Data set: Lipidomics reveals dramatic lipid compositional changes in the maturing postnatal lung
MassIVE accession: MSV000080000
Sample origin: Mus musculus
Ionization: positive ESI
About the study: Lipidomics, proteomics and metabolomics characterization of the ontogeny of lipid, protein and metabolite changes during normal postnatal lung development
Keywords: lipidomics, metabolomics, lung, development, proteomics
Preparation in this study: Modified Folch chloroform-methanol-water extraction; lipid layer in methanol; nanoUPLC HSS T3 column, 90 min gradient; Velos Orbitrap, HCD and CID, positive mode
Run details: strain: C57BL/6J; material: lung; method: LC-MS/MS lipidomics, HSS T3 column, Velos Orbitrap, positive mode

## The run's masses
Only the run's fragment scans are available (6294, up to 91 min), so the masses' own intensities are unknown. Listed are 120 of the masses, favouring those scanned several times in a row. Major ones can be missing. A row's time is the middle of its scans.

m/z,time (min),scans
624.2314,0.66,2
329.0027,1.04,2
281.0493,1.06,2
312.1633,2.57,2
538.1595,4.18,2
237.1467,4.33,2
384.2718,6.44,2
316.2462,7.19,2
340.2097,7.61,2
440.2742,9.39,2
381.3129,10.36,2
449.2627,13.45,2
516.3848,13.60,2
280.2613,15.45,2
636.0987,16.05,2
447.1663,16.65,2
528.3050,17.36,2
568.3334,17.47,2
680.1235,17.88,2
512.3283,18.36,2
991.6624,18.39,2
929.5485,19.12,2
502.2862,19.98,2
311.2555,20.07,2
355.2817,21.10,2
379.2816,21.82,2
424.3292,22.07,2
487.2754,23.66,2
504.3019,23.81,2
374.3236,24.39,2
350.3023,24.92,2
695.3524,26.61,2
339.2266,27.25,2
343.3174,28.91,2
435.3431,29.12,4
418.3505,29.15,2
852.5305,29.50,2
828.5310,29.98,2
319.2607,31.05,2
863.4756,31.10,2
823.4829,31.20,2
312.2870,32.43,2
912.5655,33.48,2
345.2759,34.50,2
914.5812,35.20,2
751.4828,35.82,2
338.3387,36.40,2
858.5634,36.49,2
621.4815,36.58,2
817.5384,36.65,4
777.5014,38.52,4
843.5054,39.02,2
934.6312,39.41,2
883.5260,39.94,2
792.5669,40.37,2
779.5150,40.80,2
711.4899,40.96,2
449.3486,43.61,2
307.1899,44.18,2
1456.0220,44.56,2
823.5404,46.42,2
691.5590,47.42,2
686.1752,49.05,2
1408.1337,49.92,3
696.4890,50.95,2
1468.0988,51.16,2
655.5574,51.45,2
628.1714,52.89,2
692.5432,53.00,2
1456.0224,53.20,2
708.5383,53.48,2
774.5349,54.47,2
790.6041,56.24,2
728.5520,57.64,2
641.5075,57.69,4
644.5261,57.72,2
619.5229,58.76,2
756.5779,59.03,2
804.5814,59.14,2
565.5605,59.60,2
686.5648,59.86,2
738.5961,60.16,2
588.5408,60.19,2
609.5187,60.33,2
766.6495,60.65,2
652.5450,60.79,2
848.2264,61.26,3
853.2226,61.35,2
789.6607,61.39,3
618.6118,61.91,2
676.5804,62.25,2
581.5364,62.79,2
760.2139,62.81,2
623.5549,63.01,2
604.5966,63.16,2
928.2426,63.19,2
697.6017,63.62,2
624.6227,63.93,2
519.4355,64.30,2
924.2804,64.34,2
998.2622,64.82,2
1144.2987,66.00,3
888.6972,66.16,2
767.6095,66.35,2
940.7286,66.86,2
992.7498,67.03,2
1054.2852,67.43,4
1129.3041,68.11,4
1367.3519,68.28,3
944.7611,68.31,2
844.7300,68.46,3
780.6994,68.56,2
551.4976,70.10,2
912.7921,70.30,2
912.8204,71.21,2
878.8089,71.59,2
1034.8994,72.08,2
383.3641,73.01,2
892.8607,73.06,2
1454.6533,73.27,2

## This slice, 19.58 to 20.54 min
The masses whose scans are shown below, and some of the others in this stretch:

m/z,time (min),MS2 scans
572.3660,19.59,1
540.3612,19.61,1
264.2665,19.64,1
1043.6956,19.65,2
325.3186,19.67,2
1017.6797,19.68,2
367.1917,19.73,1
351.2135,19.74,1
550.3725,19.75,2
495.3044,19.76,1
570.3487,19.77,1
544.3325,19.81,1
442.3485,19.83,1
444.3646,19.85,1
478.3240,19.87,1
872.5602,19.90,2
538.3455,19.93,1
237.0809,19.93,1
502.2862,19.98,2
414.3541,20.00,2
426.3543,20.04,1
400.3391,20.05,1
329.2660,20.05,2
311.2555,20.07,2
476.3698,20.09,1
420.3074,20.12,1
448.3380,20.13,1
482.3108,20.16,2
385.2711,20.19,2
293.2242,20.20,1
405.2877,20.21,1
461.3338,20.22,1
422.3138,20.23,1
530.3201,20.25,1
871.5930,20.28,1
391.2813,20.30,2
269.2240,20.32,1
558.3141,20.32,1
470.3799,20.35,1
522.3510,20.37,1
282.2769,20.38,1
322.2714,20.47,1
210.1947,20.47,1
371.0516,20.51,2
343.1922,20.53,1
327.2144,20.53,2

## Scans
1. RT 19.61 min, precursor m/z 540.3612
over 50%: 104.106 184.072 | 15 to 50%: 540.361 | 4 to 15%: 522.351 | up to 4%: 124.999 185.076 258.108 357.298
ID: Likely formula C26H54NO8P ([M+H]+, ion C26H55NO8P+). Class: Glycerophospholipids.
Annotated peaks:
- 104.106 = C5H14NO+
- 184.072 = C5H15NO4P+
- 522.351 = C26H53NO7P+ (loss of H2O)
- 540.361 = C26H55NO8P+ precursor

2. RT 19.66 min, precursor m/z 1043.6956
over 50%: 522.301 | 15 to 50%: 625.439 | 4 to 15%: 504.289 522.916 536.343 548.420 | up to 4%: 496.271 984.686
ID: Ion formula C52H105N2O14P2+; adduct and structure open. A better scan would help confirm this. Much of the strong signal is not assigned to this ion.

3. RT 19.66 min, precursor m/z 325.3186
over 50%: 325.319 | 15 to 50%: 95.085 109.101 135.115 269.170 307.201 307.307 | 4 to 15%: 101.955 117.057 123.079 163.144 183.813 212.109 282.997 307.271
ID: Ion formula C20H41N2O+; adduct and structure open. A better scan would help confirm this.

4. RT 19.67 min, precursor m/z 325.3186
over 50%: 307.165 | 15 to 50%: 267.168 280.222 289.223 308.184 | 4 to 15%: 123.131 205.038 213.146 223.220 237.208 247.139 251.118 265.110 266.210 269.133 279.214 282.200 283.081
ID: Ion formula C20H41N2O+; adduct and structure open. A better scan would help confirm this. Much of the strong signal is not assigned to this ion.

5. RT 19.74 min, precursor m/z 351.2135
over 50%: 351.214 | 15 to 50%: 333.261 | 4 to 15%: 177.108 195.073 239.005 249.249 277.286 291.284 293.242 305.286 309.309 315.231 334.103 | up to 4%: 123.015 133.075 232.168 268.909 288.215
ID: Ion formula C20H31O5+; adduct and structure open. A better scan would help confirm this.

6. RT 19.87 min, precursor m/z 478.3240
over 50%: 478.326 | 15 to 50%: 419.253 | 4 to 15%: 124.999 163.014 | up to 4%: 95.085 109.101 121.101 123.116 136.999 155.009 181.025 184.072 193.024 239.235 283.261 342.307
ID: Likely the lipid LPC O-16:2 (C24H48NO6P, [M+H]+).
Annotated peaks:
- 95.085 = C7H11+
- 109.101 = C8H13+
- 124.999 = C2H6O4P+
- 136.999 = C3H6O4P+
- 155.009 = C3H8O5P+
- 163.014 = C5H8O4P+
- 181.025 = C5H10O5P+
- 184.072 = C5H15NO4P+
- 239.235 = C16H31O+
- 283.261 = C18H35O2+ (loss of C6H14NO4P)
- 419.253 = C21H40O6P+ (loss of C3H9N)
- 478.326 = C24H49NO6P+ precursor

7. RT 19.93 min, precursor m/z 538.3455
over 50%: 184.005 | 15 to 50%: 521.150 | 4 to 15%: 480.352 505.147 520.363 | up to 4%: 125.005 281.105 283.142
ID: Ion formula C26H53NO8P+; adduct and structure open. A better scan would help confirm this. Much of the strong signal is not assigned to this ion.

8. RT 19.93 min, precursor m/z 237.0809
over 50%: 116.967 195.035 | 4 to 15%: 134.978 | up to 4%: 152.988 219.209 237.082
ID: Likely inorganic or metal-containing ion.

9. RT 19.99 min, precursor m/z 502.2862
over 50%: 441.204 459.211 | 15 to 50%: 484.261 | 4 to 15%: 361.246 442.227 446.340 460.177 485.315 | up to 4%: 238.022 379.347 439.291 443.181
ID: Ion formula C23H46NNaO7P+; adduct and structure open. A better scan would help confirm this. Much of the strong signal is not assigned to this ion.

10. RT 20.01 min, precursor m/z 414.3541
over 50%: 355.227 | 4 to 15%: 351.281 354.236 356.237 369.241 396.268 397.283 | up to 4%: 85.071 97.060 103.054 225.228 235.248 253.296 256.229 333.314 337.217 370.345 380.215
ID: Ion formula C24H48NO4+; adduct and structure open. A better scan would help confirm this. Much of the strong signal is not assigned to this ion.

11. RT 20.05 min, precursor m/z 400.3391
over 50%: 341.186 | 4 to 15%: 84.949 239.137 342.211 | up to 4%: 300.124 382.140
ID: Tentative composition C23H46NO4+. Much of the strong signal is not assigned to this ion.

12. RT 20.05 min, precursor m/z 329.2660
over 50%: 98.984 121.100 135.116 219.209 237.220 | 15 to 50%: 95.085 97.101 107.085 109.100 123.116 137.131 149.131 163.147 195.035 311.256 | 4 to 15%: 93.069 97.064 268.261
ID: Likely formula C19H36O4 ([M+H]+, ion C19H37O4+). Class: Glycerolipids.
Annotated peaks:
- 93.069 = C7H9+
- 95.085 = C7H11+
- 97.064 = C6H9O+
- 97.101 = C7H13+
- 107.085 = C8H11+
- 109.100 = C8H13+
- 121.100 = C9H13+
- 123.116 = C9H15+
- 135.116 = C10H15+
- 137.131 = C10H17+ (loss of C9H20O4)
- 149.131 = C11H17+
- 163.147 = C12H19+
- 219.209 = C16H27+
- 237.220 = C16H29O+ (loss of C3H8O3)
- 311.256 = C19H35O3+ (loss of H2O)

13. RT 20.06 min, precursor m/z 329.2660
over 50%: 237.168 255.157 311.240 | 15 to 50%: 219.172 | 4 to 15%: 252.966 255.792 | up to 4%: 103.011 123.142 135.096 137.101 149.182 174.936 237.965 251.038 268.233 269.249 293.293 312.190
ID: Ion formula C19H37O4+; adduct and structure open. A better scan would help confirm this. Much of the strong signal is not assigned to this ion.

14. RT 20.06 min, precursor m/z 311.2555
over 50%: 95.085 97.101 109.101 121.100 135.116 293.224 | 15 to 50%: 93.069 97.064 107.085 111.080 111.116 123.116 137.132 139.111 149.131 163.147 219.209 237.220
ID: Comes out with scan 12, and together they fit one molecule, C19H36O4, as [M+H]+ there and [M+H-H2O]+ here. That would make the ion C19H35O3+.
Annotated peaks:
- 93.069 = C7H9+
- 95.085 = C7H11+
- 97.064 = C6H9O+
- 97.101 = C7H13+
- 107.085 = C8H11+
- 109.101 = C8H13+
- 111.080 = C7H11O+
- 111.116 = C8H15+
- 121.100 = C9H13+ (loss of C10H22O3)
- 123.116 = C9H15+ (loss of C10H20O3)
- 135.116 = C10H15+ (loss of C9H20O3)
- 137.132 = C10H17+ (loss of C9H18O3)
- 139.111 = C9H15O+ (loss of C10H20O2)
- 149.131 = C11H17+ (loss of C8H18O3)
- 163.147 = C12H19+ (loss of C7H16O3)
- 219.209 = C16H27+ (loss of C3H8O3)
- 237.220 = C16H29O+ (loss of C3H6O2)

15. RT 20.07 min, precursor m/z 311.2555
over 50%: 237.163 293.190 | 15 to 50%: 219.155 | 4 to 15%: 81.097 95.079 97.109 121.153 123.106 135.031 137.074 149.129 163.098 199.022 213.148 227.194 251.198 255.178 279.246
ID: Comes out with scan 12, and the two masses fit one molecule, C19H36O4, as [M+H]+ there and [M+H-H2O]+ here. That would make the ion C19H35O3+.

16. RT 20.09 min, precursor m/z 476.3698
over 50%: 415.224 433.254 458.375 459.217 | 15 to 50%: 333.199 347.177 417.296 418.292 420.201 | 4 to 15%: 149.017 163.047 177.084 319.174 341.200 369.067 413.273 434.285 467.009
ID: Tentative composition C29H50NO4+. Much of the strong signal is not assigned to this ion.

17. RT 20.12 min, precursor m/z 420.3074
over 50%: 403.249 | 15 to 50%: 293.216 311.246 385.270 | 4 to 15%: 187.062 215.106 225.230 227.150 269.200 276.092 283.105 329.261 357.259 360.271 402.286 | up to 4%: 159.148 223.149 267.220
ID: Tentative composition C25H42NO4+. Much of the strong signal is not assigned to this ion.

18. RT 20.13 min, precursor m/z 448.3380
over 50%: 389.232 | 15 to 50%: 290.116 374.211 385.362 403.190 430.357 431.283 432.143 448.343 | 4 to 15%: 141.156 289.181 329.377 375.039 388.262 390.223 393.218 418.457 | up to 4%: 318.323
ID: Tentative composition C27H46NO4+. Much of the strong signal is not assigned to this ion.

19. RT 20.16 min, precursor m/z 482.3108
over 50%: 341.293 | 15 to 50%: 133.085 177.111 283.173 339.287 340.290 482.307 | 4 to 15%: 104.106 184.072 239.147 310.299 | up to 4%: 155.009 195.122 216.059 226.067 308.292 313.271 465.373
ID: Neutral losses: C2H8NO4P to 341.293. By mass alone: 133.085 C6H13O3+, 104.106 C5H14NO+. Often a marker: 133.085 (polyethylene glycol unit); isomers are possible. No confident formula. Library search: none.

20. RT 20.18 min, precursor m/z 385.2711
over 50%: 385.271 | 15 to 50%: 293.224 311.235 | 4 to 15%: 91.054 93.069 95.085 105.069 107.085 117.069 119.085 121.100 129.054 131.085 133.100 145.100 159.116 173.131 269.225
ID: Tentatively the lipid MG 22:6 (C25H38O4, [M+H-H2O]+).
Annotated peaks:
- 91.054 = C7H7+
- 93.069 = C7H9+
- 95.085 = C7H11+
- 105.069 = C8H9+
- 107.085 = C8H11+
- 117.069 = C9H9+
- 119.085 = C9H11+
- 121.100 = C9H13+
- 129.054 = C6H9O3+
- 131.085 = C10H11+
- 133.100 = C10H13+
- 145.100 = C11H13+
- 159.116 = C12H15+
- 173.131 = C13H17+
- 269.225 = C20H29+ (loss of C5H8O3)
- 293.224 = C22H29+ (loss of C3H8O3)
- 311.235 = C22H31O+ (loss of C3H6O2)
- 385.271 = C25H37O3+ precursor

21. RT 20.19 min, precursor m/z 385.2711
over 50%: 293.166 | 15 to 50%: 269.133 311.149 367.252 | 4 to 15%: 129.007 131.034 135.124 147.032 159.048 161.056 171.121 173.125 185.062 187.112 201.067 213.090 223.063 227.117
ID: Ion formula C25H37O3+; adduct and structure open. A better scan would help confirm this. Much of the strong signal is not assigned to this ion.

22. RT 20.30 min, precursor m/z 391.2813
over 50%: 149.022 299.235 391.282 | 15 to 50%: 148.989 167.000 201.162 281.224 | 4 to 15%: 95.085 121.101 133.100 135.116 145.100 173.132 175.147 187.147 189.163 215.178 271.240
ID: Tentative composition C24H39O4+.
Chance of each structure for C24H38O4 [M+H]+:
- CC(=O)OCC=C1CCC2C(CCC3C(C)(COC(C)=O)CCCC23C)C1C, p=11%
- CC(=O)OCC1(C)CCCC2(C)C1CCC13CCC(C)(CCC21)C3OC(C)=O, p=10%
- COCC12CCC(OC(C)=O)CC1CCC1C3CCC(C(C)=O)C3(C)CCC12, p=8%
- CC(=O)OC1C(C)CCC2(C)C3CCC4(C)C(OC(C)=O)CCC4C3CCC12, p=7%
- C=C(CO)C1CCC2C3CCC4CC(O)CCC4(C)C3C(OC(C)=O)CC12C, p=4%
- not listed, p=60%
Annotated peaks:
- 95.085 = C7H11+
- 121.101 = C9H13+
- 133.100 = C10H13+
- 135.116 = C10H15+
- 145.100 = C11H13+
- 149.022 = C8H5O3+
- 173.132 = C13H17+
- 175.147 = C13H19+
- 187.147 = C14H19+
- 189.163 = C14H21+
- 201.162 = C15H21+ (loss of C9H18O4)
- 215.178 = C16H23+ (loss of C8H16O4)
- 271.240 = C20H31+ (loss of C4H8O4)
- 281.224 = C21H29+
- 299.235 = C21H31O+ (loss of C3H8O3)
- 391.282 = C24H39O4+ precursor

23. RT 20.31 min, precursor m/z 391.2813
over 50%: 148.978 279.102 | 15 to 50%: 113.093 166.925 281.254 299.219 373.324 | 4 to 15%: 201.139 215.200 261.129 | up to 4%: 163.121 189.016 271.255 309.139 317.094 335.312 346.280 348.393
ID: Tentative composition C24H39O4+. A better scan would help confirm this. Much of the strong signal is not assigned to this ion.

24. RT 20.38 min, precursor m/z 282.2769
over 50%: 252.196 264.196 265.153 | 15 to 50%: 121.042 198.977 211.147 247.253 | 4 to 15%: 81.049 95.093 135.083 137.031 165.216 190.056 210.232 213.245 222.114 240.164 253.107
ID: Tentative composition C18H36NO+. Much of the strong signal is not assigned to this ion.

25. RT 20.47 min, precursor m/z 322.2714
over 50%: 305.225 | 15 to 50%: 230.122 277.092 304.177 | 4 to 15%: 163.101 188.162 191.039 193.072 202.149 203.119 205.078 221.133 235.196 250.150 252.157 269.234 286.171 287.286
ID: Tentative composition C20H36NO2+. Much of the strong signal is not assigned to this ion.

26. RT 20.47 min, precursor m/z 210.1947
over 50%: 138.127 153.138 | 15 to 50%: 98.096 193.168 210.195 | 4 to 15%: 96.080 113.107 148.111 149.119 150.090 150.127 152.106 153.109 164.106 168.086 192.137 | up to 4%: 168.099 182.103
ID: Likely formula C12H23N3 ([M+H]+, ion C12H24N3+).
Annotated peaks:
- 96.080 = C6H10N+ (loss of C6H14N2)
- 98.096 = C6H12N+ (loss of C6H12N2)
- 113.107 = C6H13N2+ (loss of C6H11N)
- 138.127 = C9H16N+ (loss of C3H8N2)
- 149.119 = C10H15N+•
- 150.127 = C10H16N+ (loss of C2H8N2)
- 153.138 = C9H17N2+ (loss of C3H7N)
- 193.168 = C12H21N2+ (loss of NH3)
- 210.195 = C12H24N3+ precursor

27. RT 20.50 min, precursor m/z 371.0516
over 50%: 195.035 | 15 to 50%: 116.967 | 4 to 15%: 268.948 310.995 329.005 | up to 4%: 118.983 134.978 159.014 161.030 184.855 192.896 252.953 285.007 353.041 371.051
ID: Likely metal adduct ion.

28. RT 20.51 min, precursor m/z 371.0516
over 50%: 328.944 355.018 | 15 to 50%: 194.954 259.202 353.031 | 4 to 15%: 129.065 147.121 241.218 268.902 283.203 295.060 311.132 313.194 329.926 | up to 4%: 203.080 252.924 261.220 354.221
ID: Likely metal adduct ion. A better scan would help confirm this.

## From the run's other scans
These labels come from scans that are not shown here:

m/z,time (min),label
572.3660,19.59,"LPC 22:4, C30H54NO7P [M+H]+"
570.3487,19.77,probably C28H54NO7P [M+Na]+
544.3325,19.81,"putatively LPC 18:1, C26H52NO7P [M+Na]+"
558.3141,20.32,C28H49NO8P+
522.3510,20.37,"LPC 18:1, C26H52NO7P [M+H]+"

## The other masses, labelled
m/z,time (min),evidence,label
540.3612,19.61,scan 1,probably C26H54NO8P [M+H]+
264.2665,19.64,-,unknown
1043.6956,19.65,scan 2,probably C52H105N2O14P2+ (the spectrum may be mixed)
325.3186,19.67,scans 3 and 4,probably C20H41N2O+
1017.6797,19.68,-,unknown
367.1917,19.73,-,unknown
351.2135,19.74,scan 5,probably C20H31O5+
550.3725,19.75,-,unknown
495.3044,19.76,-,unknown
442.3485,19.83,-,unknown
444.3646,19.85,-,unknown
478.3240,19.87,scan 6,"likely LPC O-16:2, C24H48NO6P [M+H]+"
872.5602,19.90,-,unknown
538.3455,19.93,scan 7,probably C26H53NO8P+ (the spectrum may be mixed)
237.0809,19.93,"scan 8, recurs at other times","probably an inorganic or metal-containing ion (perhaps background, or a peak's tail)"
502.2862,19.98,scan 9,probably C23H46NNaO7P+ (the spectrum may be mixed)
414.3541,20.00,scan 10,probably C24H48NO4+ (the spectrum may be mixed)
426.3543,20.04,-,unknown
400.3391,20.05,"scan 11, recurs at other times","tentatively C23H46NO4+ (the spectrum may be mixed) (perhaps background, or a peak's tail)"
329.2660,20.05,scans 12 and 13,probably C19H36O4 [M+H]+
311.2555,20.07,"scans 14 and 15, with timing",probably [M+H-H2O]+ of the molecule that gives 329.2660 (C19H36O4)
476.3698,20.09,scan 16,tentatively C29H50NO4+ (the spectrum may be mixed)
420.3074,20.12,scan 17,tentatively C25H42NO4+ (the spectrum may be mixed)
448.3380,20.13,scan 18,tentatively C27H46NO4+ (the spectrum may be mixed)
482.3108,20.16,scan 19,unknown
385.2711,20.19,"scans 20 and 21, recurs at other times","tentatively MG 22:6, C25H38O4 [M+H-H2O]+ (perhaps background, or a peak's tail)"
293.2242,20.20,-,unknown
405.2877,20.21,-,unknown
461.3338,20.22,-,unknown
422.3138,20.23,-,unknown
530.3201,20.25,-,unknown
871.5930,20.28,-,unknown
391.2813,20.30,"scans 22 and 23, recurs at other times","tentatively C24H39O4+ (perhaps background, or a peak's tail)"
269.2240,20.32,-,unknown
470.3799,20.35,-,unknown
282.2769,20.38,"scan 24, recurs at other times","tentatively C18H36NO+ (the spectrum may be mixed) (perhaps background, or a peak's tail)"
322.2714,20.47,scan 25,tentatively C20H36NO2+ (the spectrum may be mixed)
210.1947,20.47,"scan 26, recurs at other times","probably C12H23N3 [M+H]+ (perhaps background, or a peak's tail)"
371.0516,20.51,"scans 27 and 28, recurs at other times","probably a metal adduct ion (perhaps background, or a peak's tail)"
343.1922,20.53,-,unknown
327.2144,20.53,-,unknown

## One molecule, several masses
- At 20.05 min, 2 masses probably come from one molecule, C19H36O4: 329.2660 [M+H]+ and 311.2555 [M+H-H2O]+.